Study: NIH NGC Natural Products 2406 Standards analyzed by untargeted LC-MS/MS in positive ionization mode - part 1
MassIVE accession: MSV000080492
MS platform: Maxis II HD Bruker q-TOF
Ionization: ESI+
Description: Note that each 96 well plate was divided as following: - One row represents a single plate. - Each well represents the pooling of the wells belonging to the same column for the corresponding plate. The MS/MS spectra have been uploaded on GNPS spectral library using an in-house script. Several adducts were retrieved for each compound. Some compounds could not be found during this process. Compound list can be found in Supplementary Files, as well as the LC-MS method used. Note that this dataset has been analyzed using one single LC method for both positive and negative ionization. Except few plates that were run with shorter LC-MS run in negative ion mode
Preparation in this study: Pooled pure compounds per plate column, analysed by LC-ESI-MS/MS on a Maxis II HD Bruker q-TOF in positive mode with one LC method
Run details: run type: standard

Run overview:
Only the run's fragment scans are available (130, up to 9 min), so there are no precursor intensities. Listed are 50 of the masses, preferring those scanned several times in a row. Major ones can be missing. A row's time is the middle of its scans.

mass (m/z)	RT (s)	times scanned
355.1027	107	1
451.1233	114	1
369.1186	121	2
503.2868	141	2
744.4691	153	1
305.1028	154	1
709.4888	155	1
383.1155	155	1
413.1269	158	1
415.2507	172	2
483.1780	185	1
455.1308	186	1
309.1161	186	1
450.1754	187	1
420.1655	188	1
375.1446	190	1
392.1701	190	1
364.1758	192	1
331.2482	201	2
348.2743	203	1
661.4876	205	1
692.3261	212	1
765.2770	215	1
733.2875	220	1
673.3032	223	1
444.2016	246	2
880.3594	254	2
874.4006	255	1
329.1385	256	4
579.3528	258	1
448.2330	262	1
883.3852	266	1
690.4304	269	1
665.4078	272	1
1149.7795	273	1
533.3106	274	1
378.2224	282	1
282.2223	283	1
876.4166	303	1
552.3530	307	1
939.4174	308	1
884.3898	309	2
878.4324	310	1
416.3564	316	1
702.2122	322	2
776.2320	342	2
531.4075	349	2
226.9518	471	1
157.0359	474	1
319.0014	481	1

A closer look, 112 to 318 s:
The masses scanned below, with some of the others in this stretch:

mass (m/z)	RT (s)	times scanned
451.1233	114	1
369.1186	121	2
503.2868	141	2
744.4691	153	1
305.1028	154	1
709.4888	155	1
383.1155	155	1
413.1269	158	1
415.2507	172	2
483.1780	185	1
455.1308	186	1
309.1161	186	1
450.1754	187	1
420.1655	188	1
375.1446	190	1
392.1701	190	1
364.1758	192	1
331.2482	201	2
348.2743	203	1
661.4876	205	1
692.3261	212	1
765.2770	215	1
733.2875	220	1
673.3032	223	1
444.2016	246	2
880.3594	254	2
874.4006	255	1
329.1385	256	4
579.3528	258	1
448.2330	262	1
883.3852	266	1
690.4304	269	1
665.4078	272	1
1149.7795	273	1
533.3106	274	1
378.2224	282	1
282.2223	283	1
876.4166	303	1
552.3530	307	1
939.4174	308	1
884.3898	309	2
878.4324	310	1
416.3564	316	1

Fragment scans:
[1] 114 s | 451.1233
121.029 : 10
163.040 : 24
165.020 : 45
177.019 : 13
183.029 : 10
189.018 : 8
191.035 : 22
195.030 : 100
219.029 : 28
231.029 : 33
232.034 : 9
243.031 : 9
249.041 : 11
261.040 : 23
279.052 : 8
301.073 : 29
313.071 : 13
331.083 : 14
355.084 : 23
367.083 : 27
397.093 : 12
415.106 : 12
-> O=C1CC(c2ccc(O)c(O)c2)Oc2cc(O)c(C3OC(CO)C(O)C(O)C3O)c(O)c21 or a close isomer (C21H22O11, [M+H]+). Estimated probability 0.91. Likely class: Flavonoids.
Ranked candidates for C21H22O11 [M+H]+:
- O=C1CC(c2ccc(O)c(O)c2)Oc2cc(O)c(C3OC(CO)C(O)C(O)C3O)c(O)c21, p=0.24
- Eriodictyol-8-glucoside, O=C1CC(c2ccc(O)c(O)c2)Oc2c1c(O)cc(O)c2C1OC(CO)C(O)C(O)C1O, p=0.07
- 6C-glucosyl-2-hydroxynaringenin, O=C(CC(=O)c1c(O)cc(O)c(C2OC(CO)C(O)C(O)C2O)c1O)c1ccc(O)cc1, p=0.06
- O=C1CC(c2cc(O)cc(O)c2)Oc2cc(O)c(C3OC(CO)C(O)C(O)C3O)c(O)c21 (in silico), p=0.04
- none of these, p=0.59
Annotated peaks:
- m/z 121.029 C7H5O2+
- m/z 163.040 C9H7O3+
- m/z 165.020 C8H5O4+
- m/z 177.019 C9H5O4+
- m/z 183.029 C8H7O5+
- m/z 191.035 C10H7O4+
- m/z 195.030 C9H7O5+
- m/z 219.029 C11H7O5+
- m/z 231.029 C12H7O5+
- m/z 243.031 C13H7O5+
- m/z 249.041 C12H9O6+
- m/z 261.040 C13H9O6+
- m/z 279.052 C13H11O7+
- m/z 301.073 C16H13O6+
- m/z 313.071 C17H13O6+
- m/z 331.083 C17H15O7+
- m/z 355.084 C19H15O7+
- m/z 367.083 C20H15O7+
- m/z 397.093 C21H17O8+
- m/z 415.106 C21H19O9+

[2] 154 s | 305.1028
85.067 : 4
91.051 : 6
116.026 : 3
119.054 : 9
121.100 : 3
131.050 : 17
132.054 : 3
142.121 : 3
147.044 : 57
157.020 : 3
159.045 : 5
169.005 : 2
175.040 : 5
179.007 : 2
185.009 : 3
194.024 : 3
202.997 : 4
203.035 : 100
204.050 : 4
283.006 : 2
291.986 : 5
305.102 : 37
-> Likely formula C16H16O6 ([M+H]+, ion C16H17O6+). Estimated probability 1.00.
Annotated peaks:
- m/z 131.050 C9H7O+
- m/z 147.044 C9H7O2+
- m/z 159.045 C10H7O2+
- m/z 175.040 C10H7O3+
- m/z 203.035 C11H7O4+
- m/z 305.102 precursor

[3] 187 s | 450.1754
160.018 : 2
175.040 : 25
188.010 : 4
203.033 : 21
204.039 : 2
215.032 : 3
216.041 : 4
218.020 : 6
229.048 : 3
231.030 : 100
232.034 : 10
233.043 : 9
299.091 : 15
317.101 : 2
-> Likely formula C22H24O9 ([M+NH4]+, ion C22H28NO9+). Estimated probability 0.98. Likely class: Coumarins and derivatives.
Annotated peaks:
- m/z 175.040 C10H7O3+
- m/z 203.033 C11H7O4+
- m/z 231.030 C12H7O5+
- m/z 233.043 C12H9O5+
- m/z 299.091 C17H15O5+

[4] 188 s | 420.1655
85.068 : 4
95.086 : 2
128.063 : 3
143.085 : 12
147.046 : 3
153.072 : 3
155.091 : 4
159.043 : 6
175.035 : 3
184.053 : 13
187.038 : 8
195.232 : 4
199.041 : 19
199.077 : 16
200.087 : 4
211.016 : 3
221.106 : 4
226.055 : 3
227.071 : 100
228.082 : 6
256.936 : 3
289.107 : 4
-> Likely formula C21H22O8 ([M+NH4]+, ion C21H26NO8+). Estimated probability 0.83.
Ranked candidates for C21H22O8 [M+NH4]+:
- CC(=O)OC1C(OC(=O)C2(C)OC2C)c2c(ccc3ccc(=O)oc23)OC1(C)C, p=0.06
- CC(=O)OC(C)(C)C1Oc2ccc3ccc(=O)oc3c2C1OC(=O)C(C)=CCO (in silico), p=0.06
- 3'-Epoxyangeloyloxy-4'-acetoxy-3',4'-dihydroseselin, CC(=O)OC1c2c(ccc3ccc(=O)oc23)OC(C)(C)C1OC(=O)C1(C)OC1C, p=0.05
- none of these, p=0.83
Annotated peaks:
- m/z 143.085 C11H11+
- m/z 159.043 C10H7O2+
- m/z 187.038 C11H7O3+
- m/z 199.041 C12H7O3+
- m/z 199.077 C13H11O2+
- m/z 227.071 C14H11O3+
- m/z 228.082 C17H10N+
- m/z 289.107 C16H17O5+

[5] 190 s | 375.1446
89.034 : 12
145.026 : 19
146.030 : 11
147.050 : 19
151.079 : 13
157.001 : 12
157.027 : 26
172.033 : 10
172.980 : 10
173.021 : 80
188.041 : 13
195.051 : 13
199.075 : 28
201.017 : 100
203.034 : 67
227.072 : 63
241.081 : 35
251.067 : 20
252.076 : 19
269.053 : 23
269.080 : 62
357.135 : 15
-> Likely formula C20H22O7 ([M+H]+, ion C20H23O7+). Estimated probability 0.91. Likely class: Coumarins and derivatives.
Annotated peaks:
- m/z 195.051 C6H11O7+
- m/z 199.075 C13H11O2+
- m/z 203.034 C11H7O4+
- m/z 227.072 C14H11O3+
- m/z 269.080 C16H13O4+
- m/z 357.135 C20H21O6+

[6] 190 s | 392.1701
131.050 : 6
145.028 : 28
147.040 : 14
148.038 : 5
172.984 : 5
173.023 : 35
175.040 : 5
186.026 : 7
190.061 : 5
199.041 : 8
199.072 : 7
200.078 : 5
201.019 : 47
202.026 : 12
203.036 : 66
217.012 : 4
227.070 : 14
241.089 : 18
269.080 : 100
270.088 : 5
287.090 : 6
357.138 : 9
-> Elutes with scan 5, and together they fit one molecule, C20H22O7, as [M+H]+ there and [M+NH4]+ here. That would make the ion C20H26NO7+.
Annotated peaks:
- m/z 131.050 C9H7O+
- m/z 145.028 C9H5O2+
- m/z 175.040 C10H7O3+
- m/z 200.078 C5H14NO7+
- m/z 227.070 C14H11O3+
- m/z 287.090 C16H15O5+

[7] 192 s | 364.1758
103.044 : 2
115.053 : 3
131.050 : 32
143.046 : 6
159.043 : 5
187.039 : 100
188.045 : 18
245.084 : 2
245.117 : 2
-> Tentative composition C19H26NO6+. Estimated probability 0.77.
Annotated peaks:
- m/z 131.050 C9H7O+
- m/z 159.043 C10H7O2+
- m/z 187.039 C11H7O3+

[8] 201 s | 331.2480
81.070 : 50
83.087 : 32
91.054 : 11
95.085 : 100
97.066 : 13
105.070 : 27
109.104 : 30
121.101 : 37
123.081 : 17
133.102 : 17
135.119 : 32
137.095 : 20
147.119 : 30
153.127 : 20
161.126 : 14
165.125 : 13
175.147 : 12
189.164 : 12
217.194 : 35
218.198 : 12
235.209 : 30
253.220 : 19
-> Likely formula C18H34O5 ([M+H]+, ion C18H35O5+). Estimated probability 0.96.
Annotated peaks:
- m/z 81.070 C6H9+
- m/z 83.087 C6H11+
- m/z 91.054 C7H7+
- m/z 95.085 C7H11+
- m/z 97.066 C6H9O+
- m/z 105.070 C8H9+
- m/z 121.101 C9H13+
- m/z 123.081 C8H11O+
- m/z 133.102 C10H13+
- m/z 135.119 C10H15+
- m/z 137.095 C9H13O+
- m/z 147.119 C11H15+
- m/z 153.127 C10H17O+
- m/z 175.147 C13H19+
- m/z 217.194 C16H25+

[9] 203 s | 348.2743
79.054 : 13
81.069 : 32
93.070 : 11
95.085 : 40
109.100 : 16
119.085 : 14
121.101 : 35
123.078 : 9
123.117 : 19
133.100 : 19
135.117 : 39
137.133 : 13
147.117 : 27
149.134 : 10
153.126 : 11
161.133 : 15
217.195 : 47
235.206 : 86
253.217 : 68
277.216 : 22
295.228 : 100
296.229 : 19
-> Appears at about the same time as scan 8, and the two masses fit one molecule, C18H34O5, as [M+H]+ there and [M+NH4]+ here. The ion is then C18H38NO5+.
Annotated peaks:
- m/z 79.054 C6H7+
- m/z 81.069 C6H9+
- m/z 93.070 C7H9+
- m/z 95.085 C7H11+
- m/z 109.100 C8H13+
- m/z 119.085 C9H11+
- m/z 121.101 C9H13+
- m/z 123.117 C9H15+
- m/z 133.100 C10H13+
- m/z 135.117 C10H15+
- m/z 137.133 C10H17+
- m/z 147.117 C11H15+
- m/z 149.134 C11H17+
- m/z 153.126 C10H17O+
- m/z 161.133 C12H17+
- m/z 217.195 C16H25+
- m/z 235.206 C16H27O+
- m/z 253.217 C16H29O2+
- m/z 277.216 C18H29O2+
- m/z 295.228 C18H31O3+

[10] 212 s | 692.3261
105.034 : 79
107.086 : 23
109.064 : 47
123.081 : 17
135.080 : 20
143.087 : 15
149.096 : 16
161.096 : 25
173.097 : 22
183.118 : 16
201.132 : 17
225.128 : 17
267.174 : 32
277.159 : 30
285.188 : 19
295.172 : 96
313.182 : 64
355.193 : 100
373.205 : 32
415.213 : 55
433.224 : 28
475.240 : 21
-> Ion formula C35H50NO13+; adduct and structure open. Estimated probability 0.98. Likely class: Prenol lipids.
Annotated peaks:
- m/z 105.034 C7H5O+
- m/z 107.086 C8H11+
- m/z 109.064 C7H9O+
- m/z 123.081 C8H11O+
- m/z 135.080 C9H11O+
- m/z 143.087 C11H11+
- m/z 149.096 C10H13O+
- m/z 161.096 C11H13O+
- m/z 173.097 C12H13O+
- m/z 183.118 C14H15+
- m/z 225.128 C16H17O+
- m/z 267.174 C19H23O+
- m/z 277.159 C20H21O+
- m/z 285.188 C19H25O2+
- m/z 475.240 C19H39O13+

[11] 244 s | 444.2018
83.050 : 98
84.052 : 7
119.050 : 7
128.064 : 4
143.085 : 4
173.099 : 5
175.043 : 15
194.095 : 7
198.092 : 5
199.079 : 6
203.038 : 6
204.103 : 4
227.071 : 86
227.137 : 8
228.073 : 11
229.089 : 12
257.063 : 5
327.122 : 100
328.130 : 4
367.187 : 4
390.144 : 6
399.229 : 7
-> Tentative composition C24H30NO7+. This scan alone may not settle the call. Estimated probability 0.85.
Ranked candidates for C24H26O7 [M+NH4]+:
- CC=C(C)C(=O)OC1c2c(ccc3ccc(=O)oc23)OC(C)(C)C1OC(=O)C(C)=CC, p=0.07
- CC(C)=CC(=O)OC1c2c(ccc3ccc(=O)oc23)OC(C)(C)C1OC(=O)C=C(C)C, p=0.03
- none of these, p=0.90
Annotated peaks:
- m/z 83.050 C5H7O+
- m/z 119.050 C8H7O+
- m/z 143.085 C11H11+
- m/z 194.095 C14H12N+
- m/z 198.092 C13H12NO+
- m/z 199.079 C6H15O7+
- m/z 204.103 C12H14NO2+
- m/z 227.071 C14H11O3+
- m/z 257.063 C11H13O7+
- m/z 327.122 C19H19O5+
- m/z 367.187 C23H27O4+

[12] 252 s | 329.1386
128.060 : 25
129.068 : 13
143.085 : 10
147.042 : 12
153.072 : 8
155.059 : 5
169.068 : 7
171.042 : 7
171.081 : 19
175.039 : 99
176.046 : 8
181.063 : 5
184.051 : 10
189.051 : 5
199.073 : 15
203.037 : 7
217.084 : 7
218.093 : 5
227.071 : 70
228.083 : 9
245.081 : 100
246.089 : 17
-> Ion formula C19H21O5+; adduct and structure open. Estimated probability 1.00. Likely class: Coumarins and derivatives.
Ranked candidates for C19H22O6 [M+H-H2O]+:
- CC(C)CC(=O)OC1C(O)c2c(ccc3ccc(=O)oc23)OC1(C)C, p=0.13
- none of these, p=0.87
Annotated peaks:
- m/z 143.085 C11H11+
- m/z 153.072 C12H9+
- m/z 171.081 C12H11O+
- m/z 175.039 C10H7O3+
- m/z 199.073 C13H11O2+
- m/z 217.084 C13H13O3+
- m/z 227.071 C14H11O3+
- m/z 245.081 C14H13O4+

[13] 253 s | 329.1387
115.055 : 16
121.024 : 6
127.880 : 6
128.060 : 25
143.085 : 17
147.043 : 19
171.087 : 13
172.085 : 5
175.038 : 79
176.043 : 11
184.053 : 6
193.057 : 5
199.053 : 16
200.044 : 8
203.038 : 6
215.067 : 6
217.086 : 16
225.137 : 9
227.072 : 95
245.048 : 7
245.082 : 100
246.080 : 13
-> Ion formula C19H21O5+; adduct and structure open. Estimated probability 1.00. Likely class: Coumarins and derivatives.
Ranked candidates for C19H22O6 [M+H-H2O]+:
- CC(C)CC(=O)OC1C(O)c2c(ccc3ccc(=O)oc23)OC1(C)C, p=0.13
- none of these, p=0.87
Annotated peaks:
- m/z 115.055 C9H7+
- m/z 143.085 C11H11+
- m/z 147.043 C9H7O2+
- m/z 175.038 C10H7O3+
- m/z 217.086 C13H13O3+
- m/z 227.072 C14H11O3+
- m/z 245.082 C14H13O4+

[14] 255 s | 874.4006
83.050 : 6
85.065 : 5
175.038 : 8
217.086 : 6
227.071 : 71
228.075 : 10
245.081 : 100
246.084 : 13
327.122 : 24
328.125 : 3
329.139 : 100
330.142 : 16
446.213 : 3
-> Ion formula C48H60NO14+; adduct and structure open. Estimated probability 1.00.
Annotated peaks:
- m/z 83.050 C5H7O+
- m/z 85.065 C5H9O+
- m/z 175.038 C10H7O3+
- m/z 217.086 C13H13O3+
- m/z 227.071 C14H11O3+
- m/z 245.081 C14H13O4+
- m/z 327.122 C19H19O5+
- m/z 329.139 C19H21O5+

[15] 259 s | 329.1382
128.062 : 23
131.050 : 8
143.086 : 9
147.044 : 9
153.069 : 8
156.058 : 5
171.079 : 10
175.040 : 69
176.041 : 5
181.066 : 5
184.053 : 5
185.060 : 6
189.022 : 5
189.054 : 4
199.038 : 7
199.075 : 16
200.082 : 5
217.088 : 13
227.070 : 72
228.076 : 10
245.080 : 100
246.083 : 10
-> Ion formula C19H21O5+; adduct and structure open. Estimated probability 1.00. Likely class: Coumarins and derivatives.
Ranked candidates for C19H22O6 [M+H-H2O]+:
- CC(C)CC(=O)OC1C(O)c2c(ccc3ccc(=O)oc23)OC1(C)C, p=0.13
- none of these, p=0.87
Annotated peaks:
- m/z 131.050 C9H7O+
- m/z 143.086 C11H11+
- m/z 147.044 C9H7O2+
- m/z 153.069 C12H9+
- m/z 171.079 C12H11O+
- m/z 175.040 C10H7O3+
- m/z 181.066 C13H9O+
- m/z 185.060 C12H9O2+
- m/z 189.054 C11H9O3+
- m/z 199.038 C12H7O3+
- m/z 199.075 C13H11O2+
- m/z 217.088 C13H13O3+
- m/z 227.070 C14H11O3+
- m/z 245.080 C14H13O4+

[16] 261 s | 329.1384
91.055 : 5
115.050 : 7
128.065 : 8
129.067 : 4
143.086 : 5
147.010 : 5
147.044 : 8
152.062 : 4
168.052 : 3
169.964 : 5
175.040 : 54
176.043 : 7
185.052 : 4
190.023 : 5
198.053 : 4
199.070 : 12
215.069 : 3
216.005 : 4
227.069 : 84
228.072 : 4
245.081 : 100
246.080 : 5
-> Ion formula C19H21O5+; adduct and structure open. Estimated probability 1.00. Likely class: Coumarins and derivatives.
Ranked candidates for C19H22O6 [M+H-H2O]+:
- CC(C)CC(=O)OC1C(O)c2c(ccc3ccc(=O)oc23)OC1(C)C, p=0.13
- none of these, p=0.87
Annotated peaks:
- m/z 91.055 C7H7+
- m/z 143.086 C11H11+
- m/z 147.044 C9H7O2+
- m/z 175.040 C10H7O3+
- m/z 227.069 C14H11O3+
- m/z 245.081 C14H13O4+

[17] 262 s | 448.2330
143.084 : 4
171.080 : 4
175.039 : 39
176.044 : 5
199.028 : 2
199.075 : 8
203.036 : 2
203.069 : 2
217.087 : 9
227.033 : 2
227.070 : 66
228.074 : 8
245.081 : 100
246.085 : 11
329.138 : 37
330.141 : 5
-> Likely formula C24H30O7 ([M+NH4]+, ion C24H34NO7+). Estimated probability 0.96. Likely class: Coumarins and derivatives.
Ranked candidates for C24H30O7 [M+NH4]+:
- CC(C)CC(=O)OC1c2c(ccc3ccc(=O)oc23)OC(C)(C)C1OC(=O)CC(C)C, p=0.15
- CCC(C)C(=O)OC1c2c(ccc3ccc(=O)oc23)OC(C)(C)C1OC(=O)CC(C)C, p=0.09
- none of these, p=0.76
Annotated peaks:
- m/z 175.039 C10H7O3+
- m/z 199.075 C13H11O2+
- m/z 217.087 C13H13O3+
- m/z 227.070 C14H11O3+
- m/z 245.081 C14H13O4+
- m/z 329.138 C19H21O5+

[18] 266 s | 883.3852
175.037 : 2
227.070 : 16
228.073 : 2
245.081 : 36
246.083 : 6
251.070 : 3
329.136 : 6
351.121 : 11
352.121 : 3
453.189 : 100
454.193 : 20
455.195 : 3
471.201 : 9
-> Comes out with scan 17, and together they fit one molecule, C24H30O7, as [M+NH4]+ there and [2M+Na]+ here. The ion is then C48H60NaO14+.

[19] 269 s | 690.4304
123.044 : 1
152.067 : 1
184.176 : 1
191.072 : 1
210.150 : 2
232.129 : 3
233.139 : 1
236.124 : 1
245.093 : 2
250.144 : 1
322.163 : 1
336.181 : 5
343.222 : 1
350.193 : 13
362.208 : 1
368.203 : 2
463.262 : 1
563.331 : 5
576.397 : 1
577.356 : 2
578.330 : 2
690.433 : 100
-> Likely formula C35H61N3O9 ([M+Na]+, ion C35H61N3NaO9+). Estimated probability 0.98. Likely class: Peptidomimetics.
Ranked candidates for C35H61N3O9 [M+Na]+:
- Enniatin A1, CCC(C)C1C(=O)OC(C(C)C)C(=O)N(C)C(C(C)CC)C(=O)OC(C(C)C)C(=O)N(C)C(C(C)C)C(=O)OC(C(C)C)C(=O)N1C, p=0.10
- CCC(C)C1C(=O)OC(C(C)C)C(=O)N(C)C(CC(C)C)C(=O)OC(C(C)C)C(=O)N(C)C(C(C)C)C(=O)OC(C(C)C)C(=O)N1C, p=0.09
- CCC(C)C1OC(=O)C(CC(C)C)N(C)C(=O)C(C(C)C)OC(=O)C(C(C)C)N(C)C(=O)C(C(C)C)OC(=O)C(C(C)C)N(C)C1=O, p=0.07
- CCC(C)C1OC(=O)C(C(C)C)N(C)C(=O)C(C(C)C)OC(=O)C(CC(C)C)N(C)C(=O)C(C(C)C)OC(=O)C(C(C)C)N(C)C1=O, p=0.04
- Enniatin E, CCC(C)C1C(=O)OC(C(C)C)C(=O)N(C)C(C(C)C)C(=O)OC(C(C)C)C(=O)N(C)C(CC(C)C)C(=O)OC(C(C)C)C(=O)N1C, p=0.03
- none of these, p=0.67
Annotated peaks:
- m/z 123.044 C7H7O2+
- m/z 210.150 C12H20NO2+
- m/z 233.139 C11H21O5+
- m/z 250.144 C14H20NO3+
- m/z 690.433 precursor

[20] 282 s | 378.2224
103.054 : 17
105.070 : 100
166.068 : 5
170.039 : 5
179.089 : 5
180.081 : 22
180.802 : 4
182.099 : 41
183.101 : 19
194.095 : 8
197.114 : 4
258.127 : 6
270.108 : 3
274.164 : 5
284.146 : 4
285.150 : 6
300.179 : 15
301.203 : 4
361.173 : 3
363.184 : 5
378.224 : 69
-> Likely formula C28H27N ([M+H]+, ion C28H28N+). Estimated probability 0.94.
Ranked candidates for C28H27N [M+H]+:
- 4-(1-phenylethyl)-N-[4-(1-phenylethyl)phenyl]aniline, CC(c1ccccc1)c1ccc(Nc2ccc(C(C)c3ccccc3)cc2)cc1, p=0.29
- 2-(1-phenylethyl)-N-[2-(1-phenylethyl)phenyl]aniline, CC(c1ccccc1)c1ccccc1Nc1ccccc1C(C)c1ccccc1, p=0.11
- 3-(1-phenylethyl)-N-[3-(1-phenylethyl)phenyl]aniline, CC(c1ccccc1)c1cccc(Nc2cccc(C(C)c3ccccc3)c2)c1, p=0.06
- none of these, p=0.54
Annotated peaks:
- m/z 103.054 C8H7+
- m/z 105.070 C8H9+
- m/z 180.081 C13H10N+
- m/z 194.095 C14H12N+
- m/z 258.127 C19H16N+
- m/z 284.146 C21H18N+
- m/z 378.224 precursor

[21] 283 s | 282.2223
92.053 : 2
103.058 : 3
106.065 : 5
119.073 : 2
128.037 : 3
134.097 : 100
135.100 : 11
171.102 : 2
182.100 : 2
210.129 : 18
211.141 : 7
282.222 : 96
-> [M+H]+ of C20H27N; best candidate, uncertain: N-phenyl-4-(2,4,4-trimethylpentan-2-yl)aniline, CC(C)(C)CC(C)(C)c1ccc(Nc2ccccc2)cc1. Estimated probability 0.57. Likely class: Benzene and substituted derivatives.
Ranked candidates for C20H27N [M+H]+:
- N-phenyl-4-(2,4,4-trimethylpentan-2-yl)aniline, CC(C)(C)CC(C)(C)c1ccc(Nc2ccccc2)cc1, p=0.57
- DBDPA, CC(C)(C)c1ccc(Nc2ccc(C(C)(C)C)cc2)cc1, p=0.10
- 4-(2-methylheptan-2-yl)-N-phenylaniline, CCCCCC(C)(C)c1ccc(Nc2ccccc2)cc1, p=0.06
- none of these, p=0.27
Annotated peaks:
- m/z 106.065 C7H8N+
- m/z 134.097 C9H12N+
- m/z 210.129 C15H16N+
- m/z 282.222 precursor

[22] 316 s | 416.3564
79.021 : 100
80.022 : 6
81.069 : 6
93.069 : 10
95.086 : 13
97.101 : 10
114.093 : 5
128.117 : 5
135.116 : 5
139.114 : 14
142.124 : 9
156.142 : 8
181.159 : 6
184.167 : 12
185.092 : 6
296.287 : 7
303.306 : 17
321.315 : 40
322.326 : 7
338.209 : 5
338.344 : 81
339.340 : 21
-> Tentative composition C27H46NO2+. This scan alone may not settle the call.

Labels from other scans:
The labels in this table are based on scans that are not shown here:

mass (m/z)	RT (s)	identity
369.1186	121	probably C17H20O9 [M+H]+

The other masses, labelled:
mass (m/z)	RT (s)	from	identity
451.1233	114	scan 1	O=C1CC(c2ccc(O)c(O)c2)Oc2cc(O)c(C3OC(CO)C(O)C(O)C3O)c(O)c21 or an isomer, C21H22O11 [M+H]+
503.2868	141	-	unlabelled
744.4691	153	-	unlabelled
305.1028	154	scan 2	probably C16H16O6 [M+H]+
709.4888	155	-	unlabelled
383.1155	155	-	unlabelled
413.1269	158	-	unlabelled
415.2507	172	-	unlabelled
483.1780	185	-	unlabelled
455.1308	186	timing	probably [M+Na]+ of the molecule that gives 450.1754 (C22H24O9)
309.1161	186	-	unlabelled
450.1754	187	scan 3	probably C22H24O9 [M+NH4]+
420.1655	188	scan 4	probably C21H22O8 [M+NH4]+
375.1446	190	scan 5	probably C20H22O7 [M+H]+
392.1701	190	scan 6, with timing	probably [M+NH4]+ of the molecule that gives 375.1446 (C20H22O7)
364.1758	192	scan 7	tentatively C19H26NO6+
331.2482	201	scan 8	probably C18H34O5 [M+H]+
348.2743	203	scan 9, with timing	probably [M+NH4]+ of the molecule that gives 331.2482 (C18H34O5)
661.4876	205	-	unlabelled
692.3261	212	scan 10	C35H50NO13+
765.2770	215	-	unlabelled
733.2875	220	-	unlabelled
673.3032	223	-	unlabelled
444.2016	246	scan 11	tentatively C24H30NO7+
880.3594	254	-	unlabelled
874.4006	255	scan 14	C48H60NO14+
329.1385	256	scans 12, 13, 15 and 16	C19H21O5+
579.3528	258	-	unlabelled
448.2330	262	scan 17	probably C24H30O7 [M+NH4]+
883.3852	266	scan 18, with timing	probably [2M+Na]+ of the molecule that gives 448.2330 (C24H30O7)
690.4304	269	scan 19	probably C35H61N3O9 [M+Na]+
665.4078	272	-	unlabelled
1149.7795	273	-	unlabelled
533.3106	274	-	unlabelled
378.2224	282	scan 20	probably C28H27N [M+H]+
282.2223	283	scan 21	tentatively N-phenyl-4-(2,4,4-trimethylpentan-2-yl)aniline, C20H27N [M+H]+, usually a lab contaminant
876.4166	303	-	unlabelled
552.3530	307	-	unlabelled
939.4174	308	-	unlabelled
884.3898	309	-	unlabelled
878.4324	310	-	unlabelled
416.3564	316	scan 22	tentatively C27H46NO2+

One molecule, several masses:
- At 187 s, 2 masses probably come from one molecule, C22H24O9: 450.1754 [M+NH4]+ and 455.1308 [M+Na]+.
- At 190 s, 2 masses probably come from one molecule, C20H22O7: 375.1446 [M+H]+ and 392.1701 [M+NH4]+.
- At 201 s, 2 masses probably come from one molecule, C18H34O5: 331.2482 [M+H]+ and 348.2743 [M+NH4]+.
- At 262 s, 2 masses probably come from one molecule, C24H30O7: 448.2330 [M+NH4]+ and 883.3852 [2M+Na]+.